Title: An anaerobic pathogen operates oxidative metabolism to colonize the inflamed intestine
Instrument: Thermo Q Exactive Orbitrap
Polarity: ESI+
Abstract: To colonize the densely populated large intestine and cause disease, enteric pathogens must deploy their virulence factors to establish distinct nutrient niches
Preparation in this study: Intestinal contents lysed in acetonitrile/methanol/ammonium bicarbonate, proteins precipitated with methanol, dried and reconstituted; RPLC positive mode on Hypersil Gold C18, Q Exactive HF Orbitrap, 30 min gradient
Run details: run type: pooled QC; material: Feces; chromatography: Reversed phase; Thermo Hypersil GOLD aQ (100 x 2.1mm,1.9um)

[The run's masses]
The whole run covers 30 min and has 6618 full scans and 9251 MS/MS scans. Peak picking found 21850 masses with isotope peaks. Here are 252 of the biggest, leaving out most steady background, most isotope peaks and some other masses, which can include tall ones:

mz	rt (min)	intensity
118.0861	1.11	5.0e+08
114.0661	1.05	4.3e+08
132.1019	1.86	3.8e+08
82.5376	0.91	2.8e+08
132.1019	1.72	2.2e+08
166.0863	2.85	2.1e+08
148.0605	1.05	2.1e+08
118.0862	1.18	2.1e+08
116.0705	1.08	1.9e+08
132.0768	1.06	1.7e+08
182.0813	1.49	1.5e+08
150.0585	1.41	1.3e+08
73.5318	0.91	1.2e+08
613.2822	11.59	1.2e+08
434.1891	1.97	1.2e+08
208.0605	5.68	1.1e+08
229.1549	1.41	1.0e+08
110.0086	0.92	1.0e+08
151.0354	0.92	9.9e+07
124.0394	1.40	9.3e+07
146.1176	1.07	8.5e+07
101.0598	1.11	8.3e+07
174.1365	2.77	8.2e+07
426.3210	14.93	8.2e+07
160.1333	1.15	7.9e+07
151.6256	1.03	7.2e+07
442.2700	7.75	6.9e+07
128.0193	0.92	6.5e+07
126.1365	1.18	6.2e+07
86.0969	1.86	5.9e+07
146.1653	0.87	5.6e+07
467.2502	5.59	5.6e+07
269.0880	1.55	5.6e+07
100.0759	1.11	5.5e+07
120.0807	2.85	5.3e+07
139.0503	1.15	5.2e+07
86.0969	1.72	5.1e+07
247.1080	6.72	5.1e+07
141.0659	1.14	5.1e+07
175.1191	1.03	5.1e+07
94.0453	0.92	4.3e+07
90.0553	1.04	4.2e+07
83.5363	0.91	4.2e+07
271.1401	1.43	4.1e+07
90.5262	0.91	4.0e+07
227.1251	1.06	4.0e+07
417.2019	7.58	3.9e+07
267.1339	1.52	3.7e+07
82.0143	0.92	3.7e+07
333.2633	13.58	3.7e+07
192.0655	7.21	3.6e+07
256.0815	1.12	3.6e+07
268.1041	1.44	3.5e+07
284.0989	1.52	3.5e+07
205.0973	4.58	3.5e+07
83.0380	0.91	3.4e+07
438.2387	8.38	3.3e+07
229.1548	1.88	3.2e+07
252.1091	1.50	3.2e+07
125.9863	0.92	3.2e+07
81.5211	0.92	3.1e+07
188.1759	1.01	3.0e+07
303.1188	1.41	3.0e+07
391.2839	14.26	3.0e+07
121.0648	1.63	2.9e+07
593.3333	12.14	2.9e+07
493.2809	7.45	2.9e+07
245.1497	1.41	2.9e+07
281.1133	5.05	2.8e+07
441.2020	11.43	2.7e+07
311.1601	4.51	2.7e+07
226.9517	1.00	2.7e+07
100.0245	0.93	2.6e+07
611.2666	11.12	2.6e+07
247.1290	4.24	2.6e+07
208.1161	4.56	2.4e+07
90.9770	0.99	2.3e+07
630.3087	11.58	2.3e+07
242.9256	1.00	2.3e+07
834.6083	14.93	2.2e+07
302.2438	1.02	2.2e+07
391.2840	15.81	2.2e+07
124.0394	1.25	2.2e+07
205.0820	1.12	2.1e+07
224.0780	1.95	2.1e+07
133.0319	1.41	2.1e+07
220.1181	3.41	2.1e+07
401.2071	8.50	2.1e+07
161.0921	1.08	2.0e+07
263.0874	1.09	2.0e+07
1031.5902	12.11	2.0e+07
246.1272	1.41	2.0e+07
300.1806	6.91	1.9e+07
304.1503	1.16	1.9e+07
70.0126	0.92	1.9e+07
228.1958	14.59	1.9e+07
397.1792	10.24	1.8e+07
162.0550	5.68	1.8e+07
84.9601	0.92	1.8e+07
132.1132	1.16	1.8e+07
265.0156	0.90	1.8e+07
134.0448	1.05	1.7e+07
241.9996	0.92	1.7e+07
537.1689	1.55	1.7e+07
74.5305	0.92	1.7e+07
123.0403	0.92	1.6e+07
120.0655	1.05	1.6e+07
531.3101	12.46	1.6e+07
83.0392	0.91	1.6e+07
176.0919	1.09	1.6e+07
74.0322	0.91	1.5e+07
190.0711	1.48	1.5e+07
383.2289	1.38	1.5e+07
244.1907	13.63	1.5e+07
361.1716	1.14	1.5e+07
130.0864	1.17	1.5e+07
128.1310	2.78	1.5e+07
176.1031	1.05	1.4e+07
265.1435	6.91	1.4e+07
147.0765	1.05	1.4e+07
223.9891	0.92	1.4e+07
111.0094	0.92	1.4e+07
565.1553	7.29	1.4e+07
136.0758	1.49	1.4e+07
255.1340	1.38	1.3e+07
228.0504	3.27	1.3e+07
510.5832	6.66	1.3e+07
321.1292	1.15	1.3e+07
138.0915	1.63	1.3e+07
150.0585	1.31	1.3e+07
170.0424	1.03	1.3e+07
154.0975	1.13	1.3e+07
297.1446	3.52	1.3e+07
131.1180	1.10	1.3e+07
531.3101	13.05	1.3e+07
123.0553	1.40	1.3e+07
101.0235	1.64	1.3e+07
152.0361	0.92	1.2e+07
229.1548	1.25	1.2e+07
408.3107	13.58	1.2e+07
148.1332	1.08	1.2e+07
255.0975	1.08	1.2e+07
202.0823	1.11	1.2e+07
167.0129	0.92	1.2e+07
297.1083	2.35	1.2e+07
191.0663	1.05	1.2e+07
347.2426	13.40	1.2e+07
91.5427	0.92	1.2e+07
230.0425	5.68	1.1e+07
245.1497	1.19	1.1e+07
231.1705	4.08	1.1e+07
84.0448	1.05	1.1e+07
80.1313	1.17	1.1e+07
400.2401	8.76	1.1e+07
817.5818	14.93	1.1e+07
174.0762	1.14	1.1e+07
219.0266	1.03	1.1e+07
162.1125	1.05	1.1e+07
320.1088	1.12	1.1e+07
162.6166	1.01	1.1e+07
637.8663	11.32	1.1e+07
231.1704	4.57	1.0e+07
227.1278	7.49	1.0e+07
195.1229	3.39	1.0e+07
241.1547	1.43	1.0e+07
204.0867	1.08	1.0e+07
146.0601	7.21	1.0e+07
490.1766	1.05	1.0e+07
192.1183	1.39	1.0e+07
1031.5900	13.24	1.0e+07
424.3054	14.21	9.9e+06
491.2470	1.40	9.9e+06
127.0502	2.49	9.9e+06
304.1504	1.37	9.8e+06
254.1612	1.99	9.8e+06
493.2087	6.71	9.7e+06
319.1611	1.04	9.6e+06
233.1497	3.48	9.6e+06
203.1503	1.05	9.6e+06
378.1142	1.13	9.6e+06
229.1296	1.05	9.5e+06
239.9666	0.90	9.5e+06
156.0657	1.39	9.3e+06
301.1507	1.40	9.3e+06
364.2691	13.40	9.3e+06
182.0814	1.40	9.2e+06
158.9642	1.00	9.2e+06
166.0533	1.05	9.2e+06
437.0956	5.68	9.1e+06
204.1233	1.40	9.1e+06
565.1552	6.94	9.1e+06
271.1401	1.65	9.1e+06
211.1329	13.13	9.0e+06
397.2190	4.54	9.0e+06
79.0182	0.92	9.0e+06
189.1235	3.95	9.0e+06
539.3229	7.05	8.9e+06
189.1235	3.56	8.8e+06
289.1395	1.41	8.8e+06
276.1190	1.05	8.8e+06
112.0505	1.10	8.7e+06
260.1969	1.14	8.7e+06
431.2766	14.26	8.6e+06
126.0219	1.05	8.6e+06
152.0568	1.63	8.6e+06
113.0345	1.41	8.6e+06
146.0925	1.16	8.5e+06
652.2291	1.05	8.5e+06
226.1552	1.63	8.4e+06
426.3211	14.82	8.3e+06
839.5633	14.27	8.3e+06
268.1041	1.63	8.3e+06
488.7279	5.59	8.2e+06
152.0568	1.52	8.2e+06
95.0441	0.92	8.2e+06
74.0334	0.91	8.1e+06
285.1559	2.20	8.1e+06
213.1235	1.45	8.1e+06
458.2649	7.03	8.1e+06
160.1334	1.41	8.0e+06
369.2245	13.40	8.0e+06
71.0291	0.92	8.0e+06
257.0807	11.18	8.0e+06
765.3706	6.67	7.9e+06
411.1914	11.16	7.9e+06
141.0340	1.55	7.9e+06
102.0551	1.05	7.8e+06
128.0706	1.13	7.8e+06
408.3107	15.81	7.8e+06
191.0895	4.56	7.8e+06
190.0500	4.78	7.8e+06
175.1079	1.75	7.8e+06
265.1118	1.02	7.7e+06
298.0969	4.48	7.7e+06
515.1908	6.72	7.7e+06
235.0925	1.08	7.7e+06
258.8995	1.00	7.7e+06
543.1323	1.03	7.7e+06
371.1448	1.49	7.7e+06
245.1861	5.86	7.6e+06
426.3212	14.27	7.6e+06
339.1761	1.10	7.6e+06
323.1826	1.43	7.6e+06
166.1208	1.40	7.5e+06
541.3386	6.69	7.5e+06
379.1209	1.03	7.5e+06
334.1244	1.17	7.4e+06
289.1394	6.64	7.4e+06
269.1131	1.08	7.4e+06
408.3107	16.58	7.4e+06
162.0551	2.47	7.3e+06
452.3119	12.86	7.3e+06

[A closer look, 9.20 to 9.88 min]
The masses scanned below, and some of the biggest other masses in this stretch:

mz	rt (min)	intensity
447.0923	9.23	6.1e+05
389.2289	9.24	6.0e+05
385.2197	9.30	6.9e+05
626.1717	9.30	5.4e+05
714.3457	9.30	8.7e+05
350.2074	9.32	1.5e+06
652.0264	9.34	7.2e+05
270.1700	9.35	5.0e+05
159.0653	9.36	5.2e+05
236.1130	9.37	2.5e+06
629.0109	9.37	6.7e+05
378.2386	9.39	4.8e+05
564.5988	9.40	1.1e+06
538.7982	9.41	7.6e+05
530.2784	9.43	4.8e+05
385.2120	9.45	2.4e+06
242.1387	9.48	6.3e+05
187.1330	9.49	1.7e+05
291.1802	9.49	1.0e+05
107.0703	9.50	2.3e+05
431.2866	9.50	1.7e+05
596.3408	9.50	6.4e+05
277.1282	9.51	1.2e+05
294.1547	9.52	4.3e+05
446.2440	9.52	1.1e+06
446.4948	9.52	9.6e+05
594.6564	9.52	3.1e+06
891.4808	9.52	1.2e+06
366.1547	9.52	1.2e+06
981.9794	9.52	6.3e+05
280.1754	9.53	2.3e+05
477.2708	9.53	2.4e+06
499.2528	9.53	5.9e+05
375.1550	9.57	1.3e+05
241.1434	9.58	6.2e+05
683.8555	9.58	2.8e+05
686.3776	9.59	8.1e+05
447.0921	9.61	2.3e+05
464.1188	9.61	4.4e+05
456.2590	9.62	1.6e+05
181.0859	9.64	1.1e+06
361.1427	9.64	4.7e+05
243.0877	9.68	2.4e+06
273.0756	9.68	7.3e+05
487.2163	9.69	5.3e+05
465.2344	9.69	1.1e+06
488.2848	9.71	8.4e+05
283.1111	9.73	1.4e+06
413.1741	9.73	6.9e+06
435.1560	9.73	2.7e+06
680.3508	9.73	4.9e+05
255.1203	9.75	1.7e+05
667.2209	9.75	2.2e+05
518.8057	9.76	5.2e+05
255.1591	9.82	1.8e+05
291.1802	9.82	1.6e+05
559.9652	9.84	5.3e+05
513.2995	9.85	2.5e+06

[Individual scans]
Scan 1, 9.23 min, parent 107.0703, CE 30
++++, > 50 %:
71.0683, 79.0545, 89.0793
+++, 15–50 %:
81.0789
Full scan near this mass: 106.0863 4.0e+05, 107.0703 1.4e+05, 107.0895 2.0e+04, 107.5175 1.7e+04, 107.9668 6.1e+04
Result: Ion formula probably C4H11O3+. This scan alone may not settle the call. Much of the strong signal is not assigned to this ion.

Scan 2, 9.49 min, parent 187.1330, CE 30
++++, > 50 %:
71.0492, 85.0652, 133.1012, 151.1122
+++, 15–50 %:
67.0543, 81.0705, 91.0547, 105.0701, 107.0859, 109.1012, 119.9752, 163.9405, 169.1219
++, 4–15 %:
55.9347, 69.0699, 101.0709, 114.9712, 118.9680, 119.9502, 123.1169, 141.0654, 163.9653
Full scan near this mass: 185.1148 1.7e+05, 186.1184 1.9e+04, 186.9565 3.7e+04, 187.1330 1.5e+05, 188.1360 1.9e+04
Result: C10H19O3+; most likely C10H18O3 as [M+H]+. No structure assigned. (p = 0.80).
Peaks: 67.0543 = C5H7+ | 69.0699 = C5H9+ | 71.0492 = C4H7O+ | 81.0705 = C6H9+ | 85.0652 = C5H9O+ | 91.0547 = C7H7+ | 105.0701 = C8H9+ | 107.0859 = C8H11+ | 109.1012 = C8H13+ (C2H6O3 lost) | 123.1169 = C9H15+ (CH2O2 + H2O lost) | 133.1012 = C10H13+ (3 H2O lost) | 151.1122 = C10H15O+ (2 H2O lost) | 169.1219 = C10H17O2+ (H2O lost)

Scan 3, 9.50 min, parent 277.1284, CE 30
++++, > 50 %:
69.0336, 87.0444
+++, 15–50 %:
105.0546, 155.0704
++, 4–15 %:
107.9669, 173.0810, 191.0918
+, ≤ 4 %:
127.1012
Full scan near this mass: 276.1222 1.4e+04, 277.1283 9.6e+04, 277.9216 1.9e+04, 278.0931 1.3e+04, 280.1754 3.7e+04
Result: [M+H]+ of C12H20O7, probably 3R-[3R-(3R-Hydroxybutyryloxy)-butyryloxy)buteric acid, CC(O)CC(=O)OC(C)CC(=O)OC(C)CC(=O)O. (p = 0.76). Class: Carboxylic acids and derivatives.
Peaks: 69.0336 = C4H5O+ | 87.0444 = C4H7O2+ | 105.0546 = C4H9O3+ | 155.0704 = C8H11O3+ | 173.0810 = C8H13O4+ | 191.0918 = C8H15O5+ (C4H6O2 lost)
Chance of each structure for C12H20O7 [M+H]+: 3R-[3R-(3R-Hydroxybutyryloxy)-butyryloxy)buteric acid, CC(O)CC(=O)OC(C)CC(=O)OC(C)CC(=O)O 76% | none of these 24%

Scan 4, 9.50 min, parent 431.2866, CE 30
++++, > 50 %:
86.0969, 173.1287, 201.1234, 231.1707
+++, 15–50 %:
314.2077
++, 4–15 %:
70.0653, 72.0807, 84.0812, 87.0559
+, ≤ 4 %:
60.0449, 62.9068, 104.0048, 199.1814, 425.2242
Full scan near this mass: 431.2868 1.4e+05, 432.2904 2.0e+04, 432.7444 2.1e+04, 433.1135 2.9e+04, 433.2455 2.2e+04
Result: C20H39N4O6+; most likely C20H38N4O6 as [M+H]+. No structure assigned. (p = 0.99).
Peaks: 70.0653 = C4H8N+ | 72.0807 = C4H10N+ | 84.0812 = C5H10N+ | 86.0969 = C5H12N+ | 87.0559 = C3H7N2O+ | 173.1287 = C8H17N2O2+ | 201.1234 = C9H17N2O3+ | 231.1707 = C11H23N2O3+ | 314.2077 = C15H28N3O4+

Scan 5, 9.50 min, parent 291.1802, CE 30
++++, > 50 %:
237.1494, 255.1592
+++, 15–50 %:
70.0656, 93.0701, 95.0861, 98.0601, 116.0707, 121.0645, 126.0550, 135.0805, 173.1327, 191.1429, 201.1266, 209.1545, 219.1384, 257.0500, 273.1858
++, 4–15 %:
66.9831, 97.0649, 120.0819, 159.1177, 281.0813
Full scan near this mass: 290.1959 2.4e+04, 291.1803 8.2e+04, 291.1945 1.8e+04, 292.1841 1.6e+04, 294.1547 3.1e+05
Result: Losses from the precursor: 2 H2O to 255.1592, 3 H2O to 237.1494. Fragments with one fitting formula: 126.0550 C6H8NO2+, 116.0707 C5H10NO2+, 98.0601 C5H8NO+, 97.0649 C6H9O+, 70.0656 C4H8N+. Formula: undetermined. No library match.

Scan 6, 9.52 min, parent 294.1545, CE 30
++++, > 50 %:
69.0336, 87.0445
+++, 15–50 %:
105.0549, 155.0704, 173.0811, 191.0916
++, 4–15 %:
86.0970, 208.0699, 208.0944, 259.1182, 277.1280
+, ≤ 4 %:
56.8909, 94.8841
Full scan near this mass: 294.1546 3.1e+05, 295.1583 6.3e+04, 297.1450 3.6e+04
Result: Appears at about the same time as scan 3, and the two masses fit one molecule, C12H20O7, as [M+H]+ there and [M+NH4]+ here. The ion is then C12H24NO7+.
Peaks: 69.0336 = C4H5O+ | 87.0445 = C4H7O2+ | 105.0549 = C4H9O3+ | 155.0704 = C8H11O3+ | 173.0811 = C8H13O4+ | 191.0916 = C8H15O5+ | 259.1182 = C12H19O6+ (H2O + NH3 lost) | 277.1280 = C12H21O7+ (NH3 lost)

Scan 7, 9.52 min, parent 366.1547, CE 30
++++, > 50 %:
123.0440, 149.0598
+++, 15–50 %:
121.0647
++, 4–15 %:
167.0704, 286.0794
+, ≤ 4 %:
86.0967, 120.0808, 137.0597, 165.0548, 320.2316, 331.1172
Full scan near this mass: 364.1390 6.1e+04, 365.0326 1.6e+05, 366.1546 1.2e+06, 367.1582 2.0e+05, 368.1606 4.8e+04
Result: Ion formula C18H24NO7+; adduct and structure open. (p = 0.98).
Peaks: 121.0647 = C8H9O+ | 123.0440 = C7H7O2+ | 149.0598 = C9H9O2+ | 167.0704 = C9H11O3+

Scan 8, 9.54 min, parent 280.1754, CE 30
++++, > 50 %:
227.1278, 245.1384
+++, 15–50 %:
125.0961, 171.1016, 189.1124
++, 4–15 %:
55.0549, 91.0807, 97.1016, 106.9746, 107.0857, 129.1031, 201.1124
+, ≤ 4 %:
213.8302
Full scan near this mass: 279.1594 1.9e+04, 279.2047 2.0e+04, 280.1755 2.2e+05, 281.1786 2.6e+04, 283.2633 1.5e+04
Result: C12H26NO6+; most likely C12H22O6 as [M+NH4]+. No structure assigned. (p = 0.96).
Peaks: 55.0549 = C4H7+ | 97.1016 = C7H13+ | 107.0857 = C8H11+ | 125.0961 = C8H13O+ | 171.1016 = C9H15O3+ | 189.1124 = C9H17O4+ (C3H9NO2 lost) | 201.1124 = C10H17O4+ | 227.1278 = C12H19O4+ (2 H2O + NH3 lost) | 245.1384 = C12H21O5+ (H2O + NH3 lost)

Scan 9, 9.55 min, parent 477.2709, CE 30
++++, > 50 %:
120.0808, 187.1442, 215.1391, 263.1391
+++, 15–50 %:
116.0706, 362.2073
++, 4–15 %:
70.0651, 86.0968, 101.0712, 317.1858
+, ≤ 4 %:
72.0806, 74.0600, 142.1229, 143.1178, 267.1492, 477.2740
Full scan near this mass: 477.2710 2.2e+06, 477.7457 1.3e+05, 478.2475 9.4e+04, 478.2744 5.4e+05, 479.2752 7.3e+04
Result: C24H37N4O6+; most likely C24H36N4O6 as [M+H]+. No structure assigned. (p = 0.99).
Peaks: 70.0651 = C4H8N+ | 86.0968 = C5H12N+ | 101.0712 = C4H9N2O+ | 116.0706 = C5H10NO2+ | 120.0808 = C8H10N+ | 187.1442 = C9H19N2O2+ | 215.1391 = C10H19N2O3+ | 263.1391 = C14H19N2O3+ | 317.1858 = C18H25N2O3+ | 362.2073 = C19H28N3O4+ | 477.2740 = C24H37N4O6+ (precursor)
Chance of each structure for C24H36N4O6 [M+H]+: CCC(C)C(NC(=O)C(N)C(C)O)C(=O)NC(Cc1ccccc1)C(=O)N1CCCC1C(=O)O (in silico) 19% | CC(C)CC(NC(=O)C(N)C(C)O)C(=O)NC(Cc1ccccc1)C(=O)N1CCCC1C(=O)O (in silico) 3% | none of these 78%

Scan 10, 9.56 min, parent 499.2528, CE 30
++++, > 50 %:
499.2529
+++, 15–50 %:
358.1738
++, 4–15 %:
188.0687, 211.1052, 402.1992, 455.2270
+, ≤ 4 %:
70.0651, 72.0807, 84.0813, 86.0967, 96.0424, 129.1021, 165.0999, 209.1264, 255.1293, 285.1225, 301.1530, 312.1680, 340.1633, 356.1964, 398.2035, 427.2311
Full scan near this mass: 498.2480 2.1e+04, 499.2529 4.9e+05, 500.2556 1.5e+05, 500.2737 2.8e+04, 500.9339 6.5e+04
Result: Elutes with scan 9, and together they fit one molecule, C24H36N4O6, as [M+H]+ there and [M+Na]+ here. The ion is then C24H36N4NaO6+.
Peaks: 70.0651 = C4H8N+ | 72.0807 = C4H10N+ | 84.0813 = C5H10N+ | 86.0967 = C5H12N+ | 96.0424 = C3H7NNaO+ | 129.1021 = C6H13N2O+ | 165.0999 = C7H14N2NaO+ | 188.0687 = C9H11NNaO2+ | 209.1264 = C9H18N2NaO2+ | 211.1052 = C8H16N2NaO3+ | 255.1293 = C7H19N4O6+ | 301.1530 = C15H22N2NaO3+ | 312.1680 = C16H23N3NaO2+ | 340.1633 = C17H23N3NaO3+ | 356.1964 = C20H26N3O3+ | 358.1738 = C17H25N3NaO4+ | 402.1992 = C19H29N3NaO5+ (C5H7NO lost) | 427.2311 = C21H32N4NaO4+ (C3H4O2 lost) | 455.2270 = C22H32N4NaO5+ (C2H4O lost) | 499.2529 = C24H36N4NaO6+ (precursor)
Chance of each structure for C24H36N4O6 [M+Na]+: CCC(C)C(N)C(=O)NC(C(=O)NC(Cc1ccccc1)C(=O)N1CCCC1C(=O)O)C(C)O (in silico) 10% | CCC(C)C(NC(=O)C(N)C(C)O)C(=O)NC(Cc1ccccc1)C(=O)N1CCCC1C(=O)O (in silico) 4% | none of these 86%

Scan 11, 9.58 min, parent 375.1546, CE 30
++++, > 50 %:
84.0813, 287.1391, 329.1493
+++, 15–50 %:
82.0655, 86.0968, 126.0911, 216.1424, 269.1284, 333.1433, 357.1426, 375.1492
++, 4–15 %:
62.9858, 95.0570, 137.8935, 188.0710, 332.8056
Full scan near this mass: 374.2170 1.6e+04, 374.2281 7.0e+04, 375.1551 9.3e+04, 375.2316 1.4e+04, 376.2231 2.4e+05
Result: Level 4: C19H22N2O6 | [M+H]+.
Peaks: 82.0655 = C5H8N+ | 84.0813 = C5H10N+ | 86.0968 = C5H12N+ | 126.0911 = C7H12NO+ | 188.0710 = C11H10NO2+ | 269.1284 = C16H17N2O2+ | 287.1391 = C16H19N2O3+ (C3H4O3 lost) | 329.1493 = C18H21N2O4+ (CH2O2 lost)

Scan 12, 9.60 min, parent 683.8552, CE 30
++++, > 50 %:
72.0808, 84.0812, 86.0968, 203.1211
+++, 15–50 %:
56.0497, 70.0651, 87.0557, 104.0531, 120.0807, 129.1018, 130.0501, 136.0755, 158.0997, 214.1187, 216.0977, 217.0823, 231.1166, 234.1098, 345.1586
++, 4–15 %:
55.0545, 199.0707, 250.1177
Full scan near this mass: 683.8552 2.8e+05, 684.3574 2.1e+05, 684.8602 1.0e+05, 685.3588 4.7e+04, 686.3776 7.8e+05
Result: Fragments with one fitting formula: 136.0755 C8H10NO+, 130.0501 C5H8NO3+, 129.1018 C6H13N2O+, 120.0807 C8H10N+, 87.0557 C3H7N2O+, 86.0968 C5H12N+, 84.0812 C5H10N+, 72.0808 C4H10N+, 70.0651 C4H8N+, 56.0497 C3H6N+, 55.0545 C4H7+. Formula: undetermined. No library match.

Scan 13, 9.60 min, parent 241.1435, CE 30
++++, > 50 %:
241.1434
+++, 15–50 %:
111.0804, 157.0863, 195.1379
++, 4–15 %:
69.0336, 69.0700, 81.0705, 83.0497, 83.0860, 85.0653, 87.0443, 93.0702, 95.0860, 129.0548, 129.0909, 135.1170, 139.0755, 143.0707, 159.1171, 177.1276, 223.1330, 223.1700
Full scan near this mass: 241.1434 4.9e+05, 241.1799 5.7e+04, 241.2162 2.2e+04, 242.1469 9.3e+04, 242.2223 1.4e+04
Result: C13H21O4+; most likely C13H20O4 as [M+H]+. No structure assigned. (p = 0.90).
Peaks: 69.0336 = C4H5O+ | 69.0700 = C5H9+ | 81.0705 = C6H9+ | 83.0497 = C5H7O+ | 83.0860 = C6H11+ | 85.0653 = C5H9O+ | 87.0443 = C4H7O2+ | 93.0702 = C7H9+ | 95.0860 = C7H11+ | 111.0804 = C7H11O+ | 129.0548 = C6H9O3+ | 129.0909 = C7H13O2+ | 135.1170 = C10H15+ | 139.0755 = C8H11O2+ | 143.0707 = C7H11O3+ (C6H10O lost) | 157.0863 = C8H13O3+ (C5H8O lost) | 159.1171 = C12H15+ | 177.1276 = C12H17O+ (CH2O2 + H2O lost) | 195.1379 = C12H19O2+ (CH2O2 lost) | 223.1330 = C13H19O3+ (H2O lost) | 241.1434 = C13H21O4+ (precursor)

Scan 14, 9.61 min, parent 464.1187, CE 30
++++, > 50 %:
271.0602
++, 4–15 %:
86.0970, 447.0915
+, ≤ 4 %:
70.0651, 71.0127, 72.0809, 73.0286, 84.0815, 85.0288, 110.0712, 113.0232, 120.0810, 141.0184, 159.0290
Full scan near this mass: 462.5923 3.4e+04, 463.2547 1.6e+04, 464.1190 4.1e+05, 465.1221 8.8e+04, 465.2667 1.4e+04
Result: Ion formula C21H22NO11+; adduct and structure open. (p = 1.00).
Peaks: 271.0602 = C15H11O5+ | 447.0915 = C21H19O11+ (NH3 lost)

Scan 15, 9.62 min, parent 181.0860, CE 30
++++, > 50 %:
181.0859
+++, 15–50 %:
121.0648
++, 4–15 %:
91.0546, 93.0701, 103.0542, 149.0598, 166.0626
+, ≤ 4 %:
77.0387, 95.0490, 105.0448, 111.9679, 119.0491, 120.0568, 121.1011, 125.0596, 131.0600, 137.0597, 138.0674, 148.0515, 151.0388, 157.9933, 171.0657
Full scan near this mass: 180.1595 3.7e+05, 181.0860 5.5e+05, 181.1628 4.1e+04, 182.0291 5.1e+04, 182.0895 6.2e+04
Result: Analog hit: Sinapyl alcohol | COc1cc(C=CCO)cc(OC)c1O | [M+H-H2O]+ | delta -12.0000 | -C. That gives C10H13O3+. The link is tentative.
Peaks: 91.0546 = C7H7+ (C3H6O3 lost) | 93.0701 = C7H9+ (C3H4O3 lost) | 95.0490 = C6H7O+ (C4H6O2 lost) | 103.0542 = C8H7+ (C2H6O3 lost) | 119.0491 = C8H7O+ (C2H6O2 lost) | 121.0648 = C8H9O+ (C2H4O2 lost) | 125.0596 = C7H9O2+ (C3H4O lost) | 137.0597 = C8H9O2+ (C2H4O lost) | 149.0598 = C9H9O2+ (CH4O lost) | 166.0626 = C9H10O3+• | 181.0859 = C10H13O3+ (precursor)

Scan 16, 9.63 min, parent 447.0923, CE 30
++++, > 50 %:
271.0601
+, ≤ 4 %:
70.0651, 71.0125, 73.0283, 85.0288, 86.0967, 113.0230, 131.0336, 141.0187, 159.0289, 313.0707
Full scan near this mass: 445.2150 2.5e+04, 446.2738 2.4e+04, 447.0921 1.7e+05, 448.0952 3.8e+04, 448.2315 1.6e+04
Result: Ion formula probably C21H19O11+. (p = 0.88).
Peaks: 271.0601 = C15H11O5+

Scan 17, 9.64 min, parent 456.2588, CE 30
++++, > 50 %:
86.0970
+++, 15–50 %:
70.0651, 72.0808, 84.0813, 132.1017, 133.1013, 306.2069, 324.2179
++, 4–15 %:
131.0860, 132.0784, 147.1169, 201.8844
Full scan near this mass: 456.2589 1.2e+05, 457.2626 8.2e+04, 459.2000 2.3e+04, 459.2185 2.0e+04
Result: Losses from the precursor: C5H8O4 to 324.2179. Fragments with one fitting formula: 147.1169 C11H15+, 133.1013 C10H13+, 132.1017 C6H14NO2+, 131.0860 C10H11+, 86.0970 C5H12N+, 84.0813 C5H10N+, 72.0808 C4H10N+, 70.0651 C4H8N+. Formula: undetermined. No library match.

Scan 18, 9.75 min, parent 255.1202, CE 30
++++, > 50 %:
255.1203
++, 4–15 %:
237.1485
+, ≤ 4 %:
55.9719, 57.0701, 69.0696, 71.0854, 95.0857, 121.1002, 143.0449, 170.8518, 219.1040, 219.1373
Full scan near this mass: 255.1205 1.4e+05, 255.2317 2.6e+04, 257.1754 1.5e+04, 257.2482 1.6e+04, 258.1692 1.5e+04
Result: Fragments with one fitting formula: 95.0857 C7H11+, 71.0854 C5H11+, 69.0696 C5H9+, 57.0701 C4H9+. Formula: undetermined. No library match.

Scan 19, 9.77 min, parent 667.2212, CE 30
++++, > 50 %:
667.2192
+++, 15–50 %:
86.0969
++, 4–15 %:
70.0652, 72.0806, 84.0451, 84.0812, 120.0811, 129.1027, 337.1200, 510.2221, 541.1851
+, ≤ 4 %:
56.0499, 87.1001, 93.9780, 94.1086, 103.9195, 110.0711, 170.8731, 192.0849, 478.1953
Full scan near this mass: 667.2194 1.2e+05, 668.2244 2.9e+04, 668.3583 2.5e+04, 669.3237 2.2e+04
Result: Fragments with one fitting formula: 129.1027 C6H13N2O+, 120.0811 C8H10N+, 110.0711 C5H8N3+, 86.0969 C5H12N+, 84.0812 C5H10N+, 72.0806 C4H10N+, 70.0652 C4H8N+, 56.0499 C3H6N+. Formula: undetermined. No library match.

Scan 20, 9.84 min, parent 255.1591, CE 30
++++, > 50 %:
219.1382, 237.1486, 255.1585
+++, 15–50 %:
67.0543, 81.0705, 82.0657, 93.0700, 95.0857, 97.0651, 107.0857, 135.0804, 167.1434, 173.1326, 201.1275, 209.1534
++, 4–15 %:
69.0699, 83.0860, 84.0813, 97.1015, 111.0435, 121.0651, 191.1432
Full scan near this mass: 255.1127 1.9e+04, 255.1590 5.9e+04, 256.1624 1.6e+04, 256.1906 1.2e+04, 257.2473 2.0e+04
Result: Losses from the precursor: H2O to 237.1486, 2 H2O to 219.1382, CH2O2 to 209.1534, 3 H2O to 201.1275. Fragments with one fitting formula: 167.1434 C11H19O+, 135.0804 C9H11O+, 121.0651 C8H9O+, 107.0857 C8H11+, 97.1015 C7H13+, 97.0651 C6H9O+, 95.0857 C7H11+, 93.0700 C7H9+, 84.0813 C5H10N+, 83.0860 C6H11+, 82.0657 C5H8N+, 69.0699 C5H9+, 67.0543 C5H7+. Formula: undetermined. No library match.

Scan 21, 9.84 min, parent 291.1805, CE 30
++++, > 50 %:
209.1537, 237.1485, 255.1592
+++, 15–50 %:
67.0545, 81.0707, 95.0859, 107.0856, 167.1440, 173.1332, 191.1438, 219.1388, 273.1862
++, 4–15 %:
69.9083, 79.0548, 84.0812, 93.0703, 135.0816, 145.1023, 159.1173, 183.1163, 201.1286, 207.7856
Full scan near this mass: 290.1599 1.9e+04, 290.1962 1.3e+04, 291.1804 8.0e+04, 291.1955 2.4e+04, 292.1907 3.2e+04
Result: Losses from the precursor: 2 H2O to 255.1592, 3 H2O to 237.1485. Fragments with one fitting formula: 95.0859 C7H11+, 84.0812 C5H10N+, 79.0548 C6H7+, 67.0545 C5H7+. Formula: undetermined. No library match.

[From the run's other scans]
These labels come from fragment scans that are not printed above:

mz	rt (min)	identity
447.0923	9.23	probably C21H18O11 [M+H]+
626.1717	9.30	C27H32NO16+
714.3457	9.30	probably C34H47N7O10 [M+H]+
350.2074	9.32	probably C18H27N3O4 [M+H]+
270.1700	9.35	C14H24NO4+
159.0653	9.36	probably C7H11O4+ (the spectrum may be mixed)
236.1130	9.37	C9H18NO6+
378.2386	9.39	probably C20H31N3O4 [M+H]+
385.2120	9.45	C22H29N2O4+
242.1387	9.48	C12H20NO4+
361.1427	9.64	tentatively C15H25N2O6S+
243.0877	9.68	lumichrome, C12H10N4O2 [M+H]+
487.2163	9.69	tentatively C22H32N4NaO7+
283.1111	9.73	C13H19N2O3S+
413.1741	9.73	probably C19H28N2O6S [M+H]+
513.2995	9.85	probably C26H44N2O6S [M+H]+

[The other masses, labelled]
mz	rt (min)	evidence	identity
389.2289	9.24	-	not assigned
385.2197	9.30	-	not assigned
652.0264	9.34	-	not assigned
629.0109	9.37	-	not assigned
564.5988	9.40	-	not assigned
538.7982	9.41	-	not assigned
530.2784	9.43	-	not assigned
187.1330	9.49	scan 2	probably C10H18O3 [M+H]+
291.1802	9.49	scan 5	not assigned
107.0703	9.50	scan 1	tentatively C4H11O3+ (the spectrum may be mixed)
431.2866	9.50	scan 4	probably C20H38N4O6 [M+H]+
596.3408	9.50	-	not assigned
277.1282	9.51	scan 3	likely 3R-[3R-(3R-Hydroxybutyryloxy)-butyryloxy)buteric acid, C12H20O7 [M+H]+
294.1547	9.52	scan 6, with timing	probably [M+NH4]+ of the molecule that gives 277.1282 (C12H20O7)
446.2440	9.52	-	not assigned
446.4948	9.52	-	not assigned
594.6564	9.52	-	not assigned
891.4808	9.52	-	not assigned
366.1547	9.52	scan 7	C18H24NO7+
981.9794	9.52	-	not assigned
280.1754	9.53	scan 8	probably C12H22O6 [M+NH4]+
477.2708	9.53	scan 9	probably C24H36N4O6 [M+H]+
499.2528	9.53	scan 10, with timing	probably [M+Na]+ of the molecule that gives 477.2708 (C24H36N4O6)
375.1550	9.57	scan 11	probably C19H22N2O6 [M+H]+
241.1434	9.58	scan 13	probably C13H20O4 [M+H]+
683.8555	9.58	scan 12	not assigned
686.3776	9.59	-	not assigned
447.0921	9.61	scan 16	tentatively C21H19O11+
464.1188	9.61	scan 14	C21H22NO11+
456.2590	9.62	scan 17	not assigned
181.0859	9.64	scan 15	C10H13O3+
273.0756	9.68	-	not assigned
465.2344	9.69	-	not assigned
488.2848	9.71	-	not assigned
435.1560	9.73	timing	probably [M+Na]+ of the molecule that gives 413.1741 (C19H28N2O6S)
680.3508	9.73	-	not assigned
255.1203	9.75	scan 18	not assigned
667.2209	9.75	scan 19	not assigned
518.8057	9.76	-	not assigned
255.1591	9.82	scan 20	not assigned
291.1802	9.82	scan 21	not assigned
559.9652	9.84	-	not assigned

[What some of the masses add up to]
- At 9.51 min, 2 masses probably come from one molecule, likely 3R-[3R-(3R-Hydroxybutyryloxy)-butyryloxy)buteric acid (C12H20O7): 277.1282 [M+H]+ and 294.1547 [M+NH4]+.
- At 9.53 min, 2 masses probably come from one molecule, C24H36N4O6: 477.2708 [M+H]+ and 499.2528 [M+Na]+.
- At 9.73 min, 2 masses probably come from one molecule, C19H28N2O6S: 413.1741 [M+H]+ and 435.1560 [M+Na]+.